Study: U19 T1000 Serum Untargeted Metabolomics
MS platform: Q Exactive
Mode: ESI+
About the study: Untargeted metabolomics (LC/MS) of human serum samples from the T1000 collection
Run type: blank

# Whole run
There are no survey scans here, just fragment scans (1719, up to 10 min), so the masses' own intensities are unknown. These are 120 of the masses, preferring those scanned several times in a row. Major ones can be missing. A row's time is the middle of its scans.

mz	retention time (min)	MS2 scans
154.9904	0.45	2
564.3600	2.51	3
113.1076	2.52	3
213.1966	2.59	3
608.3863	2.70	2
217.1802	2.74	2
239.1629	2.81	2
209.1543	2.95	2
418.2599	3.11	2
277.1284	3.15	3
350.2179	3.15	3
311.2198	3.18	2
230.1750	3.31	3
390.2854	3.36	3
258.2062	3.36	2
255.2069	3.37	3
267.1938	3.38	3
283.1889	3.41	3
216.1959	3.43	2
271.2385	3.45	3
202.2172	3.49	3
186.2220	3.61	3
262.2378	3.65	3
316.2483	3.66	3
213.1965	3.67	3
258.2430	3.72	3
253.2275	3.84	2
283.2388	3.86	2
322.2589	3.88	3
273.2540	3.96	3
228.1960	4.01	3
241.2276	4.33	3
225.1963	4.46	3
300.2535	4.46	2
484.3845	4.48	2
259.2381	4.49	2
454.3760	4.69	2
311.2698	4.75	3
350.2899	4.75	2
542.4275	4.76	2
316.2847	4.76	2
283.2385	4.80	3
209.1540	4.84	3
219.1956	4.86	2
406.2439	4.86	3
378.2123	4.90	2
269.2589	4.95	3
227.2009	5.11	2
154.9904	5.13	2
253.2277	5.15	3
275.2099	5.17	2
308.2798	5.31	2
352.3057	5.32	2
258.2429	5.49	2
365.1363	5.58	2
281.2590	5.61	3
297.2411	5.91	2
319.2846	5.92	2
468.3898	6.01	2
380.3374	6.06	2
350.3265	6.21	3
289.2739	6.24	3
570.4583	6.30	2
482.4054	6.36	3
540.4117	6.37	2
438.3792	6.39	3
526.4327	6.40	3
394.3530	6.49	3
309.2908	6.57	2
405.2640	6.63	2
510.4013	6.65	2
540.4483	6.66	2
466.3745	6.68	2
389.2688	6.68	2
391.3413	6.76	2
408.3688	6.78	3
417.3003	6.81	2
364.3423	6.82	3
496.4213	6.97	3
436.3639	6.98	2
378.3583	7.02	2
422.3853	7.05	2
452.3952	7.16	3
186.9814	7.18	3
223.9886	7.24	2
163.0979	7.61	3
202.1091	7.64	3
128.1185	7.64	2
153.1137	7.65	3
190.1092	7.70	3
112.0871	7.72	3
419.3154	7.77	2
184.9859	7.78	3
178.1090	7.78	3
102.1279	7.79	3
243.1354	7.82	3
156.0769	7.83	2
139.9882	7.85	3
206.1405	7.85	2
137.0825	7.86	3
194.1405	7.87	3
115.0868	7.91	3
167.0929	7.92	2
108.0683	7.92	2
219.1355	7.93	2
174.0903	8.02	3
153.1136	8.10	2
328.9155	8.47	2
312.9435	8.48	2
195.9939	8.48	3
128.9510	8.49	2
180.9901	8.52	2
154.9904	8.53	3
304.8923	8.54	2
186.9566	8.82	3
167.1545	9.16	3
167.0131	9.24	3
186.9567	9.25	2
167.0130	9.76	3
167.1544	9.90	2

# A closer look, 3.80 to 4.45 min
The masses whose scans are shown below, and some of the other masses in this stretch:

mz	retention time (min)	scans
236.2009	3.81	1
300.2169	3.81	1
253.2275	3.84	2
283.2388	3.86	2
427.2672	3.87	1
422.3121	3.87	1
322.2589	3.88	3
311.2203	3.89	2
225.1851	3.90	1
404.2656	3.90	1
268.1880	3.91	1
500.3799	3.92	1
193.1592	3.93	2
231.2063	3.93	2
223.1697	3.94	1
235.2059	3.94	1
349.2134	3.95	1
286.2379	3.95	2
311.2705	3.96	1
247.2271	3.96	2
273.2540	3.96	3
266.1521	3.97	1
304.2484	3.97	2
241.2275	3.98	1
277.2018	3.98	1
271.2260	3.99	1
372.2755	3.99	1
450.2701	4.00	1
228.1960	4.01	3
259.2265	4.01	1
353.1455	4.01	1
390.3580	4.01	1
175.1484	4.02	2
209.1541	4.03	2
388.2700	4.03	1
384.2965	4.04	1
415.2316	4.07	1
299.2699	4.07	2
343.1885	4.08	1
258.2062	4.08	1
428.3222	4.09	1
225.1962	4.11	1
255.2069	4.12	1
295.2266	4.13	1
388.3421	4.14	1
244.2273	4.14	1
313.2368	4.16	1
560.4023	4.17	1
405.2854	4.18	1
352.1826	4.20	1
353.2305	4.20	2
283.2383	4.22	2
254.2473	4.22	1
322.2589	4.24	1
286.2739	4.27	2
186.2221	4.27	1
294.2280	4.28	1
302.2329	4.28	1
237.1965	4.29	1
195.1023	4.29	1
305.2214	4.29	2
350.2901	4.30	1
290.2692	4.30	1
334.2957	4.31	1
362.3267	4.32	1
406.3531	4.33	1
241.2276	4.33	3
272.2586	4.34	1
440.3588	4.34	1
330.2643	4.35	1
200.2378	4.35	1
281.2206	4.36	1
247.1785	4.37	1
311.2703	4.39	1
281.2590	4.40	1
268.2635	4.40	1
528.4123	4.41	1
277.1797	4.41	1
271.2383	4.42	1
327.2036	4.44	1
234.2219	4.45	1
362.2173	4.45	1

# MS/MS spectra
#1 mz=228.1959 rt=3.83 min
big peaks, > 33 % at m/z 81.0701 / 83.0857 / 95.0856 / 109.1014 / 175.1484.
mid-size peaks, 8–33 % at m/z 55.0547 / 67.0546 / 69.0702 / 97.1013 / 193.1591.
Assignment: Ion formula C13H26NO2+; adduct and structure open. (p = 1.00). Likely class: Fatty Acyls.
Fragment ions: 55.0547: C4H7+; 67.0546: C5H7+; 69.0702: C5H9+; 81.0701: C6H9+; 83.0857: C6H11+; 95.0856: C7H11+; 97.1013: C7H13+; 109.1014: C8H13+; 175.1484: C13H19+ (loss of 2 H2O + NH3); 193.1591: C13H21O+ (loss of H2O + NH3)

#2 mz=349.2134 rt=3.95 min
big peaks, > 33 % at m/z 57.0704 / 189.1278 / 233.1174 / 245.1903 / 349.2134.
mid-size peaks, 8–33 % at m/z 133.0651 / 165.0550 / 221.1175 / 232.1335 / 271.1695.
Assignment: Likely formula C19H28N2O4 ([M+H]+, ion C19H29N2O4+). (p = 0.92).
Fragment ions: 57.0704: C4H9+; 133.0651: C9H9O+; 165.0550: C9H9O3+; 189.1278: C13H17O+; 221.1175: C13H17O3+; 232.1335: C14H18NO2+; 233.1174: C14H17O3+; 245.1903: C17H25O+; 271.1695: C18H23O2+ (loss of CH6N2O2); 349.2134: precursor

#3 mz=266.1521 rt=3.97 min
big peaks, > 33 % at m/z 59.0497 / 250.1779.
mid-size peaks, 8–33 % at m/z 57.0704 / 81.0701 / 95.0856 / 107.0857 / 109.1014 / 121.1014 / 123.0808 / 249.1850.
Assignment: Ion formula C13H25KNO2+; adduct and structure open. (p = 0.94). Likely class: Fatty Acyls. This ion alone may not settle the call.
Fragment ions: 57.0704: C4H9+; 59.0497: C3H7O+; 81.0701: C6H9+; 95.0856: C7H11+; 107.0857: C8H11+; 109.1014: C8H13+; 121.1014: C9H13+; 123.0808: C8H11O+

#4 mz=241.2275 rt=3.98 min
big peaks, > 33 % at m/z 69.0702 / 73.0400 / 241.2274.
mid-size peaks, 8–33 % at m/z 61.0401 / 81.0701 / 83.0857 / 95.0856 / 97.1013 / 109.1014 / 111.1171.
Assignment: Ion formula probably C14H29N2O+. (p = 0.76).
Fragment ions: 69.0702: C5H9+; 73.0400: C2H5N2O+; 81.0701: C6H9+; 83.0857: C6H11+; 95.0856: C7H11+; 97.1013: C7H13+; 109.1014: C8H13+; 111.1171: C8H15+; 241.2274: precursor

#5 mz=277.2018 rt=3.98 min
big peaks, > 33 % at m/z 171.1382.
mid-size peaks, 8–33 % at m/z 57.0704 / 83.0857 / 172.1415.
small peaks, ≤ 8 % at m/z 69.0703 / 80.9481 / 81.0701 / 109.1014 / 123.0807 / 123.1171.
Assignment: [M+H]+ of C14H28O5; best candidate, uncertain: 2-[2-(2-hydroxyethoxy)ethoxy]ethyl octanoate, CCCCCCCC(=O)OCCOCCOCCO. (p = 0.60). Likely class: Fatty Acyls.
Fragment ions: 57.0704: C4H9+; 69.0703: C5H9+; 81.0701: C6H9+; 83.0857: C6H11+; 109.1014: C8H13+; 123.0807: C8H11O+; 123.1171: C9H15+; 171.1382: C10H19O2+
Possible structures for C14H28O5 [M+H]+ (probability): 2-[2-(2-hydroxyethoxy)ethoxy]ethyl octanoate, CCCCCCCC(=O)OCCOCCOCCO, p=0.60; not listed, p=0.40

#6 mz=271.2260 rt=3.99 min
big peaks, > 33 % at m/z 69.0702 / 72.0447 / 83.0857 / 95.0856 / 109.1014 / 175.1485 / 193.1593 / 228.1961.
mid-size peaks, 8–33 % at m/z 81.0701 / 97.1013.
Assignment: By mass alone: 109.1014 C8H13+, 97.1013 C7H13+, 95.0856 C7H11+, 83.0857 C6H11+, 81.0701 C6H9+, 69.0702 C5H9+. Formula: undetermined. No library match.

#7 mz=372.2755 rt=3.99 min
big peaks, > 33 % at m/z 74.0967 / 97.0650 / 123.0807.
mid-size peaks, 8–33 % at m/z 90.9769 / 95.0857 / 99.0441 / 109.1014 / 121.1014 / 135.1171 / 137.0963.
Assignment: Ion formula C20H38NO5+; adduct and structure open. (p = 1.00).
Fragment ions: 95.0857: C7H11+; 97.0650: C6H9O+; 99.0441: C5H7O2+; 109.1014: C8H13+; 121.1014: C9H13+; 123.0807: C8H11O+; 135.1171: C10H15+; 137.0963: C9H13O+

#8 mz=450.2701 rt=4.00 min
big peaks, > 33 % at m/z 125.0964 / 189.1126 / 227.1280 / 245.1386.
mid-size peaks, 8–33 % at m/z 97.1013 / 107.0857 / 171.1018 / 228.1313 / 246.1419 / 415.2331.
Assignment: Ion formula probably C21H40NO9+.
Fragment ions: 97.1013: C7H13+; 107.0857: C8H11+; 125.0964: C8H13O+; 171.1018: C9H15O3+; 189.1126: C9H17O4+; 227.1280: C12H19O4+; 245.1386: C12H21O5+; 415.2331: C21H35O8+ (loss of H2O + NH3)

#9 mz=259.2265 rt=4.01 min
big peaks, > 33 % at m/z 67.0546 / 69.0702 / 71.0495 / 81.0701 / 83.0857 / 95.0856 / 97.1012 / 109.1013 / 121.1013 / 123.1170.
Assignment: Likely formula C15H30O3 ([M+H]+, ion C15H31O3+). (p = 0.84).
Fragment ions: 67.0546: C5H7+; 69.0702: C5H9+; 71.0495: C4H7O+; 81.0701: C6H9+; 83.0857: C6H11+; 95.0856: C7H11+; 97.1012: C7H13+; 109.1013: C8H13+; 121.1013: C9H13+; 123.1170: C9H15+

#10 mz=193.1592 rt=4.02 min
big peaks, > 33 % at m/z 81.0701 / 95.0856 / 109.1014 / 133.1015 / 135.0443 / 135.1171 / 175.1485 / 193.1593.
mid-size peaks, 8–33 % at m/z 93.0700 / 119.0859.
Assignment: Ion formula C13H21O+; adduct and structure open. (p = 1.00). Likely class: Prenol lipids. Possibly formed in the source.
Fragment ions: 81.0701: C6H9+; 93.0700: C7H9+; 95.0856: C7H11+ (loss of C6H10O); 109.1014: C8H13+ (loss of C5H8O); 119.0859: C9H11+ (loss of C4H10O); 133.1015: C10H13+ (loss of C3H8O); 135.1171: C10H15+ (loss of C3H6O); 175.1485: C13H19+ (loss of H2O); 193.1593: precursor

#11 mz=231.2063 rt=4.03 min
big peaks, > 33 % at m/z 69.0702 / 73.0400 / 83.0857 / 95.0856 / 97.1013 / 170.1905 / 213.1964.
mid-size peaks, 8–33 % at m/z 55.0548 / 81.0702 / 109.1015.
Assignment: Ion formula C12H27N2O2+; adduct and structure open. (p = 0.94).
Fragment ions: 55.0548: C4H7+; 69.0702: C5H9+; 73.0400: C2H5N2O+; 81.0702: C6H9+; 83.0857: C6H11+; 95.0856: C7H11+; 97.1013: C7H13+; 109.1015: C8H13+; 170.1905: C11H24N+ (loss of CH3NO2); 213.1964: C12H25N2O+ (loss of H2O)

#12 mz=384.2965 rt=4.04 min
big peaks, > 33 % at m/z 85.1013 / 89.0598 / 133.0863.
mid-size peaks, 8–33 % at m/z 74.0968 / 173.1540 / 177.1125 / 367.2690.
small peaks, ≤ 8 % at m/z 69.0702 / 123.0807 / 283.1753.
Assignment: Likely formula C18H38O7 ([M+NH4]+, ion C18H42NO7+). (p = 0.95). Likely class: Organooxygen compounds.
Fragment ions: 69.0702: C5H9+; 85.1013: C6H13+; 89.0598: C4H9O2+; 123.0807: C8H11O+; 133.0863: C6H13O3+; 173.1540: C10H21O2+; 177.1125: C8H17O4+; 283.1753: C12H27O7+; 367.2690: C18H39O7+ (loss of NH3)
Possible structures for C18H38O7 [M+NH4]+ (probability): CCCCCCOCCOCCOCCOCCOCCOCCO, p=0.16; CCC(C)CCOCCOCCOCCOCCOCCOCCO, p=0.10; CC(C)CCCOCCOCCOCCOCCOCCOCCO (in silico), p=0.04; not listed, p=0.70

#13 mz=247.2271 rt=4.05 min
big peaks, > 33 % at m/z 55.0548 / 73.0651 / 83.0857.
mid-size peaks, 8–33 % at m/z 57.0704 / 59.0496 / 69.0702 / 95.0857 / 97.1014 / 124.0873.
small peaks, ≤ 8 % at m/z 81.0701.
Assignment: Likely formula C14H30O3 ([M+H]+, ion C14H31O3+). (p = 0.99).
Fragment ions: 55.0548: C4H7+; 57.0704: C4H9+; 59.0496: C3H7O+; 69.0702: C5H9+; 73.0651: C4H9O+; 81.0701: C6H9+; 83.0857: C6H11+; 95.0857: C7H11+; 97.1014: C7H13+

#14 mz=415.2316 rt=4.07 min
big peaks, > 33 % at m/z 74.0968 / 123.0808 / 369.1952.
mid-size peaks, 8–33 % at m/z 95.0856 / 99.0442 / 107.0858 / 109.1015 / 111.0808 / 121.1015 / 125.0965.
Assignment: Ion formula probably C21H35O8+. (p = 0.58).
Fragment ions: 95.0856: C7H11+; 99.0442: C5H7O2+; 107.0858: C8H11+; 109.1015: C8H13+; 111.0808: C7H11O+; 121.1015: C9H13+; 123.0808: C8H11O+; 125.0965: C8H13O+

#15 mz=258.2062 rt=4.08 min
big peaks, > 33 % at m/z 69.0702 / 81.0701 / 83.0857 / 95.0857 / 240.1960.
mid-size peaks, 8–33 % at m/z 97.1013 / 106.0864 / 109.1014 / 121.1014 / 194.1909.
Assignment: Ion formula C14H28NO3+; adduct and structure open. (p = 1.00).
Fragment ions: 69.0702: C5H9+; 81.0701: C6H9+; 83.0857: C6H11+; 95.0857: C7H11+; 97.1013: C7H13+; 109.1014: C8H13+; 121.1014: C9H13+; 194.1909: C13H24N+ (loss of CH2O2 + H2O); 240.1960: C14H26NO2+ (loss of H2O)

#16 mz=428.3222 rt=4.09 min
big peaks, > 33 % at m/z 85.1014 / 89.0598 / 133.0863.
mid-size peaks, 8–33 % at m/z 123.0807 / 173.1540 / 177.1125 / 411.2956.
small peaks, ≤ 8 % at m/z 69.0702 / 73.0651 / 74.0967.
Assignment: Likely formula C20H42O8 ([M+NH4]+, ion C20H46NO8+). (p = 0.99). Likely class: Organooxygen compounds.
Fragment ions: 69.0702: C5H9+; 73.0651: C4H9O+; 85.1014: C6H13+; 89.0598: C4H9O2+; 123.0807: C8H11O+; 133.0863: C6H13O3+; 173.1540: C10H21O2+; 177.1125: C8H17O4+; 411.2956: C20H43O8+ (loss of NH3)

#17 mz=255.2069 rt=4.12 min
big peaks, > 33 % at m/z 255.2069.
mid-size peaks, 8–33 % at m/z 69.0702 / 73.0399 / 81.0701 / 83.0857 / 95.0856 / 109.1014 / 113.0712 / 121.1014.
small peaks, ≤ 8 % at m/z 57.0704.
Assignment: Ion formula C14H27N2O2+; adduct and structure open. (p = 0.91).
Fragment ions: 57.0704: C4H9+; 69.0702: C5H9+; 73.0399: C2H5N2O+; 81.0701: C6H9+; 83.0857: C6H11+; 95.0856: C7H11+; 109.1014: C8H13+; 113.0712: C5H9N2O+; 121.1014: C9H13+; 255.2069: precursor

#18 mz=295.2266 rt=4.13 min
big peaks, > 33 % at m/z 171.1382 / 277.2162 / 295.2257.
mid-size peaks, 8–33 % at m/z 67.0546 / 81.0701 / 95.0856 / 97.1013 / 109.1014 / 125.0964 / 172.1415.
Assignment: Ion formula C18H31O3+; adduct and structure open. (p = 1.00).
Fragment ions: 67.0546: C5H7+; 81.0701: C6H9+; 95.0856: C7H11+; 97.1013: C7H13+; 109.1014: C8H13+; 125.0964: C8H13O+; 171.1382: C10H19O2+; 277.2162: C18H29O2+ (loss of H2O); 295.2257: precursor

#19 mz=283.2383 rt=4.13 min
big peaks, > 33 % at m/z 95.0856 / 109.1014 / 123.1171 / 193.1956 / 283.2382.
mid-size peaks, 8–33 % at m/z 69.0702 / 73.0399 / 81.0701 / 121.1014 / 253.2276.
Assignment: Likely formula C16H30N2O2 ([M+H]+, ion C16H31N2O2+). (p = 0.85).
Fragment ions: 69.0702: C5H9+; 73.0399: C2H5N2O+; 81.0701: C6H9+; 95.0856: C7H11+; 109.1014: C8H13+; 121.1014: C9H13+; 123.1171: C9H15+; 193.1956: C14H25+ (loss of C2H6N2O2); 253.2276: C15H29N2O+ (loss of CH2O); 283.2382: precursor

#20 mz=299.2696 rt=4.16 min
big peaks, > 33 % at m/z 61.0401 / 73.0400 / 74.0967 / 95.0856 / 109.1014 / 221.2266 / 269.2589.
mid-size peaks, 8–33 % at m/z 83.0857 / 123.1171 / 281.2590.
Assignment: Formula only (level 4): C17H34N2O2, [M+H]+.
Fragment ions: 73.0400: C2H5N2O+; 74.0967: C4H12N+; 83.0857: C6H11+; 95.0856: C7H11+; 109.1014: C8H13+; 123.1171: C9H15+; 221.2266: C16H29+ (loss of CH6N2O2); 269.2589: C16H33N2O+ (loss of CH2O); 281.2590: C17H33N2O+ (loss of H2O)

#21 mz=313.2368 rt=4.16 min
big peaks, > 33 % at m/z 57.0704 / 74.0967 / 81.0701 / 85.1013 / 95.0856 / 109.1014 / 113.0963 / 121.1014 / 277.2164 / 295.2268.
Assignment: Ion formula C18H33O4+; adduct and structure open. (p = 0.99).
Fragment ions: 57.0704: C4H9+; 81.0701: C6H9+; 85.1013: C6H13+; 95.0856: C7H11+; 109.1014: C8H13+; 113.0963: C7H13O+; 121.1014: C9H13+; 277.2164: C18H29O2+ (loss of 2 H2O); 295.2268: C18H31O3+ (loss of H2O)

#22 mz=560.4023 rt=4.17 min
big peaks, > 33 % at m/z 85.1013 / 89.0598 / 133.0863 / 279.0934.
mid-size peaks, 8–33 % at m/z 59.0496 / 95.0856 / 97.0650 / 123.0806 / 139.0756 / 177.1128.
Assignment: Likely formula C26H54O11 ([M+NH4]+, ion C26H58NO11+). (p = 0.95). Likely class: Organooxygen compounds.
Fragment ions: 59.0496: C3H7O+; 85.1013: C6H13+; 89.0598: C4H9O2+; 95.0856: C7H11+; 97.0650: C6H9O+; 123.0806: C8H11O+; 133.0863: C6H13O3+; 139.0756: C8H11O2+; 177.1128: C8H17O4+
Possible structures for C26H54O11 [M+NH4]+ (probability): CCCCCCOCCOCCOCCOCCOCCOCCOCCOCCOCCOCCO, p=0.10; not listed, p=0.90

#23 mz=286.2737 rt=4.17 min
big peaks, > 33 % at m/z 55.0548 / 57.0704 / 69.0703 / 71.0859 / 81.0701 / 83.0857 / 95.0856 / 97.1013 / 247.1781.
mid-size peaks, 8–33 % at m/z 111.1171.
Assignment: Ion formula C17H36NO2+; adduct and structure open. (p = 1.00).
Fragment ions: 55.0548: C4H7+; 57.0704: C4H9+; 69.0703: C5H9+; 71.0859: C5H11+; 81.0701: C6H9+; 83.0857: C6H11+; 95.0856: C7H11+; 97.1013: C7H13+; 111.1171: C8H15+

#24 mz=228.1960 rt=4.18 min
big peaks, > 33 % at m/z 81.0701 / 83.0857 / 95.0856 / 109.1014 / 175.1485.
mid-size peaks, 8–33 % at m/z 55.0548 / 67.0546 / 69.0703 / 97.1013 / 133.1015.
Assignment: Ion formula C13H26NO2+; adduct and structure open. (p = 1.00). Likely class: Fatty Acyls.
Fragment ions: 55.0548: C4H7+; 67.0546: C5H7+; 69.0703: C5H9+; 81.0701: C6H9+; 83.0857: C6H11+; 95.0856: C7H11+; 97.1013: C7H13+; 109.1014: C8H13+; 133.1015: C10H13+; 175.1485: C13H19+ (loss of 2 H2O + NH3)

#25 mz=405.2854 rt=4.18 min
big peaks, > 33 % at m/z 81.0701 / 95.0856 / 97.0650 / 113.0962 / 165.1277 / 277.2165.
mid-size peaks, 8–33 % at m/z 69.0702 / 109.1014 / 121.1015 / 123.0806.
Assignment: Likely formula C21H40O7 ([M+H]+, ion C21H41O7+). (p = 0.92).
Fragment ions: 69.0702: C5H9+; 81.0701: C6H9+; 95.0856: C7H11+; 97.0650: C6H9O+; 109.1014: C8H13+; 113.0962: C7H13O+; 121.1015: C9H13+; 123.0806: C8H11O+; 165.1277: C11H17O+; 277.2165: C18H29O2+

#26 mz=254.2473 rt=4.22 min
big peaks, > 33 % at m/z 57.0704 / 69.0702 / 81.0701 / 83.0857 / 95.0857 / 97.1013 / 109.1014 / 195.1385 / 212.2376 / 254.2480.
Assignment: Ion formula C16H32NO+; adduct and structure open. (p = 1.00).
Fragment ions: 57.0704: C4H9+; 69.0702: C5H9+; 81.0701: C6H9+; 83.0857: C6H11+; 95.0857: C7H11+; 97.1013: C7H13+; 109.1014: C8H13+; 212.2376: C14H30N+ (loss of C2H2O); 254.2480: precursor

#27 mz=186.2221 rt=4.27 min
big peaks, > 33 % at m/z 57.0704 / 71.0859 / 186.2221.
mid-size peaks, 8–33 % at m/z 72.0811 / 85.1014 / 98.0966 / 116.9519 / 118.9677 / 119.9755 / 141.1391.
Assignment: Ion formula C12H28N+; adduct and structure open. (p = 1.00).
Fragment ions: 57.0704: C4H9+; 71.0859: C5H11+; 72.0811: C4H10N+; 85.1014: C6H13+; 186.2221: precursor

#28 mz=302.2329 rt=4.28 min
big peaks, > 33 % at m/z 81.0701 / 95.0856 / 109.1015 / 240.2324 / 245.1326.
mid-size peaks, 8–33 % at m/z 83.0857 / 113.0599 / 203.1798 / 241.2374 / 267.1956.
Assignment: Ion formula C16H32NO4+; adduct and structure open. (p = 1.00).
Fragment ions: 81.0701: C6H9+; 83.0857: C6H11+; 95.0856: C7H11+; 109.1015: C8H13+; 113.0599: C6H9O2+; 203.1798: C15H23+; 240.2324: C15H30NO+ (loss of CH2O3); 267.1956: C16H27O3+ (loss of H2O + NH3)

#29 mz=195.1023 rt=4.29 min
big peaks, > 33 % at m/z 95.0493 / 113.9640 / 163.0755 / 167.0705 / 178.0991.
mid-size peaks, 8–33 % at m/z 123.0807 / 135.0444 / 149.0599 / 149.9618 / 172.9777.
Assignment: Likely formula C11H14O3 ([M+H]+, ion C11H15O3+). (p = 0.84).
Fragment ions: 95.0493: C6H7O+; 123.0807: C8H11O+ (loss of C3H4O2); 135.0444: C8H7O2+ (loss of C3H8O); 149.0599: C9H9O2+ (loss of C2H6O); 163.0755: C10H11O2+ (loss of CH4O); 167.0705: C9H11O3+ (loss of C2H4); 178.0991: C11H14O2+•

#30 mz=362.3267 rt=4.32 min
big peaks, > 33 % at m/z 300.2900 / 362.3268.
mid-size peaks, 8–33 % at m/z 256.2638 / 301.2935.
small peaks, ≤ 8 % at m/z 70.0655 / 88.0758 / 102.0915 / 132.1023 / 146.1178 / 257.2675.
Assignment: Ion formula C20H44NO4+; adduct and structure open. (p = 1.00).
Fragment ions: 70.0655: C4H8N+; 88.0758: C4H10NO+; 102.0915: C5H12NO+; 132.1023: C6H14NO2+; 146.1178: C7H16NO2+; 256.2638: C16H34NO+; 300.2900: C18H38NO2+ (loss of C2H6O2); 362.3268: precursor

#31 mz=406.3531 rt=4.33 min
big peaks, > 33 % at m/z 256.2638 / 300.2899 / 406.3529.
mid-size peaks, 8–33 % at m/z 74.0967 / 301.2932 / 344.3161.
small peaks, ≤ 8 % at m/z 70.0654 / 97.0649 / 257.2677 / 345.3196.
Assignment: Ion formula probably C22H48NO5+. (p = 0.79).
Fragment ions: 70.0654: C4H8N+; 74.0967: C4H12N+; 97.0649: C6H9O+; 256.2638: C16H34NO+; 300.2899: C18H38NO2+; 344.3161: C20H42NO3+ (loss of C2H6O2); 406.3529: precursor

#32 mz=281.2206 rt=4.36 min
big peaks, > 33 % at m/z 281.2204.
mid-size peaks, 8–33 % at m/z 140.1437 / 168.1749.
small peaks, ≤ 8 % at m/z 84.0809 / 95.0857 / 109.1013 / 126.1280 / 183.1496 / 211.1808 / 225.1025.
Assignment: Likely formula C14H30N2O2 ([M+Na]+, ion C14H30N2NaO2+). This ion alone may not settle the call. (p = 0.92).
Fragment ions: 84.0809: C5H10N+; 95.0857: C7H11+; 109.1013: C8H13+; 126.1280: C8H16N+; 140.1437: C9H18N+; 168.1749: C11H22N+; 183.1496: C10H19N2O+; 211.1808: C12H23N2O+; 281.2204: precursor

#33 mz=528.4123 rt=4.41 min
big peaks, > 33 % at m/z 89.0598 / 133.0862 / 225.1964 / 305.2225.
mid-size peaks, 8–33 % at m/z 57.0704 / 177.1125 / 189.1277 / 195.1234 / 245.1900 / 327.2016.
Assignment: Likely formula C26H54O9 ([M+NH4]+, ion C26H58NO9+). This scan alone may not settle the call. (p = 0.87).
Fragment ions: 57.0704: C4H9+; 89.0598: C4H9O2+; 133.0862: C6H13O3+; 177.1125: C8H17O4+; 189.1277: C13H17O+; 195.1234: C8H19O5+; 245.1900: C17H25O+; 327.2016: C14H31O8+
Possible structures for C26H54O9 [M+NH4]+ (probability): CCCCCCCCCCC(O)COCCOCCOCCOCCOCCOCCOCCO, p=0.12; OCCCCCCCCCCCCOCCOCCOCCOCCOCCOCCOCCO (in silico), p=0.04; not listed, p=0.84

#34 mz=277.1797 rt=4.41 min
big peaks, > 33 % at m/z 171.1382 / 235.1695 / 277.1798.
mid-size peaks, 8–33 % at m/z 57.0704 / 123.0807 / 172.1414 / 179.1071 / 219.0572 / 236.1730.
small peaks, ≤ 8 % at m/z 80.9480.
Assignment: Ion formula C17H25O3+; adduct and structure open. (p = 0.99).
Fragment ions: 57.0704: C4H9+; 123.0807: C8H11O+; 171.1382: C10H19O2+; 179.1071: C11H15O2+ (loss of C6H10O); 235.1695: C15H23O2+ (loss of C2H2O); 277.1798: precursor
Possible structures for C17H24O3 [M+H]+ (probability): (2,6-ditert-butyl-4-formylphenyl) acetate, CC(=O)Oc1c(C(C)(C)C)cc(C=O)cc1C(C)(C)C, p=0.15; 3,5-Di-tert-butyl-4-hydroxycinnamic acid, (E)-, CC(C)(C)c1cc(C=CC(=O)O)cc(C(C)(C)C)c1O, p=0.04; (2,4-ditert-butyl-6-formylphenyl) acetate, CC(=O)Oc1c(C=O)cc(C(C)(C)C)cc1C(C)(C)C, p=0.03; 1-(3,5-ditert-butyl-4-hydroxyphenyl)propane-1,2-dione, CC(=O)C(=O)c1cc(C(C)(C)C)c(O)c(C(C)(C)C)c1, p=0.03; not listed, p=0.75

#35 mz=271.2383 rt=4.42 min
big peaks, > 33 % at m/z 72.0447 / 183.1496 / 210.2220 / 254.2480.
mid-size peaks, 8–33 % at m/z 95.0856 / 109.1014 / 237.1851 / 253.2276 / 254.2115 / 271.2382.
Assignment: Likely formula C15H30N2O2 ([M+H]+, ion C15H31N2O2+). (p = 0.77).
Fragment ions: 72.0447: C3H6NO+; 95.0856: C7H11+; 109.1014: C8H13+; 183.1496: C10H19N2O+ (loss of C5H12O); 210.2220: C14H28N+ (loss of CH3NO2); 253.2276: C15H29N2O+ (loss of H2O); 254.2115: C15H28NO2+ (loss of NH3); 271.2382: precursor

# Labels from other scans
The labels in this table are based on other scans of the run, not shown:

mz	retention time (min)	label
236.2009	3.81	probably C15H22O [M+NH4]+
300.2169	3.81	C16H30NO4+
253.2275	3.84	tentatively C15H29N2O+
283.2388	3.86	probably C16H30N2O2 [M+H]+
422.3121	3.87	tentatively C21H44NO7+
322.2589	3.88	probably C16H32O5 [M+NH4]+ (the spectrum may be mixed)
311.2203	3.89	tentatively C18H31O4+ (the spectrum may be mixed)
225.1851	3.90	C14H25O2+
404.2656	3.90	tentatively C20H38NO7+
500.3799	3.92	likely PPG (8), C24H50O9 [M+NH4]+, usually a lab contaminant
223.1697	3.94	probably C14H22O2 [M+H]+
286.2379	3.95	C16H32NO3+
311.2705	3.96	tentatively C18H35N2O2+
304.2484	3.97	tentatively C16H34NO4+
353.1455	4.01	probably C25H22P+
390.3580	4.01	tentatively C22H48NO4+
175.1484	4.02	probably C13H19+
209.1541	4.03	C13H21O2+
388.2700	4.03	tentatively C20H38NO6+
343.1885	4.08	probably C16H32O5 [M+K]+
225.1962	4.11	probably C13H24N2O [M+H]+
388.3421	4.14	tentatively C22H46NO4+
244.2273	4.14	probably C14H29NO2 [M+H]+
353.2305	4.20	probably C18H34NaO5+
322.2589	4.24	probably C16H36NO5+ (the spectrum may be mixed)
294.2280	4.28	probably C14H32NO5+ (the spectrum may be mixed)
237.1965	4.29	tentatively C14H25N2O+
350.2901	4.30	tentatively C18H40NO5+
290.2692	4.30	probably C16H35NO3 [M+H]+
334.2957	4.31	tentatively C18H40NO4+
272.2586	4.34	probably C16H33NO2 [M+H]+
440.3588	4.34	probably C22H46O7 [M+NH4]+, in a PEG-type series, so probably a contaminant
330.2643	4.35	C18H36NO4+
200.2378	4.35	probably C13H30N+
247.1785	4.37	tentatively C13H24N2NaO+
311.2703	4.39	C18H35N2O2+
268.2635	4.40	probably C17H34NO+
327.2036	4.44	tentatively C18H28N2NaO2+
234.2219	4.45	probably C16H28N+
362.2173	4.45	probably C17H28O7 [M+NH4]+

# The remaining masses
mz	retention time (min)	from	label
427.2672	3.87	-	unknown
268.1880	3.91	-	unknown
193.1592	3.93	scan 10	C13H21O+
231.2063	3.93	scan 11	C12H27N2O2+
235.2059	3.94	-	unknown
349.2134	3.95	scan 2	probably C19H28N2O4 [M+H]+
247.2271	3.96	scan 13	probably C14H30O3 [M+H]+
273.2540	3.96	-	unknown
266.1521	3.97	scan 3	probably C13H25KNO2+
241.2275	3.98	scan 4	tentatively C14H29N2O+
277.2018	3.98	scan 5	tentatively 2-[2-(2-hydroxyethoxy)ethoxy]ethyl octanoate, C14H28O5 [M+H]+, usually a lab contaminant
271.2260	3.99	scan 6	unknown
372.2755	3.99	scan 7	C20H38NO5+
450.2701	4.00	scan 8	tentatively C21H40NO9+
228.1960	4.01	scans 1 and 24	C13H26NO2+
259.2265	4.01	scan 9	probably C15H30O3 [M+H]+
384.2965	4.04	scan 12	probably C18H38O7 [M+NH4]+
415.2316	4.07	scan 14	tentatively C21H35O8+
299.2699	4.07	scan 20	probably C17H34N2O2 [M+H]+
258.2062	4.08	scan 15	C14H28NO3+
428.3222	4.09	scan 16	probably C20H42O8 [M+NH4]+
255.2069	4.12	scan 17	C14H27N2O2+
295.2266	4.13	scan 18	C18H31O3+
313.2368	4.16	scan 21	C18H33O4+
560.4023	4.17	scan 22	probably C26H54O11 [M+NH4]+
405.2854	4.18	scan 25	probably C21H40O7 [M+H]+
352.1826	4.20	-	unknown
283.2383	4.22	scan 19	probably C16H30N2O2 [M+H]+
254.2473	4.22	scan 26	C16H32NO+
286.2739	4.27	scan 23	C17H36NO2+
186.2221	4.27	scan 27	C12H28N+
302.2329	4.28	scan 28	C16H32NO4+
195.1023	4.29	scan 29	probably C11H14O3 [M+H]+
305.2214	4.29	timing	probably [M+Na]+ of the molecule that gives 283.2383 (C16H30N2O2)
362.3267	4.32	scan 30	C20H44NO4+
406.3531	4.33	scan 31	tentatively C22H48NO5+
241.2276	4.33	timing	probably [M+H-H2O]+ of the molecule that gives 281.2206 (C14H30N2O2)
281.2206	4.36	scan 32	probably C14H30N2O2 [M+Na]+
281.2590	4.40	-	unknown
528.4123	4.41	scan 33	probably C26H54O9 [M+NH4]+, in a PEG-type series, so probably a contaminant
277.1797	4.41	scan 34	C17H25O3+
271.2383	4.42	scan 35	probably C15H30N2O2 [M+H]+

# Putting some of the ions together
- At 4.22 min, 2 masses probably come from one molecule, C16H30N2O2: 283.2383 [M+H]+ and 305.2214 [M+Na]+.
- At 4.36 min, 2 masses probably come from one molecule, C14H30N2O2: 281.2206 [M+Na]+ and 241.2276 [M+H-H2O]+.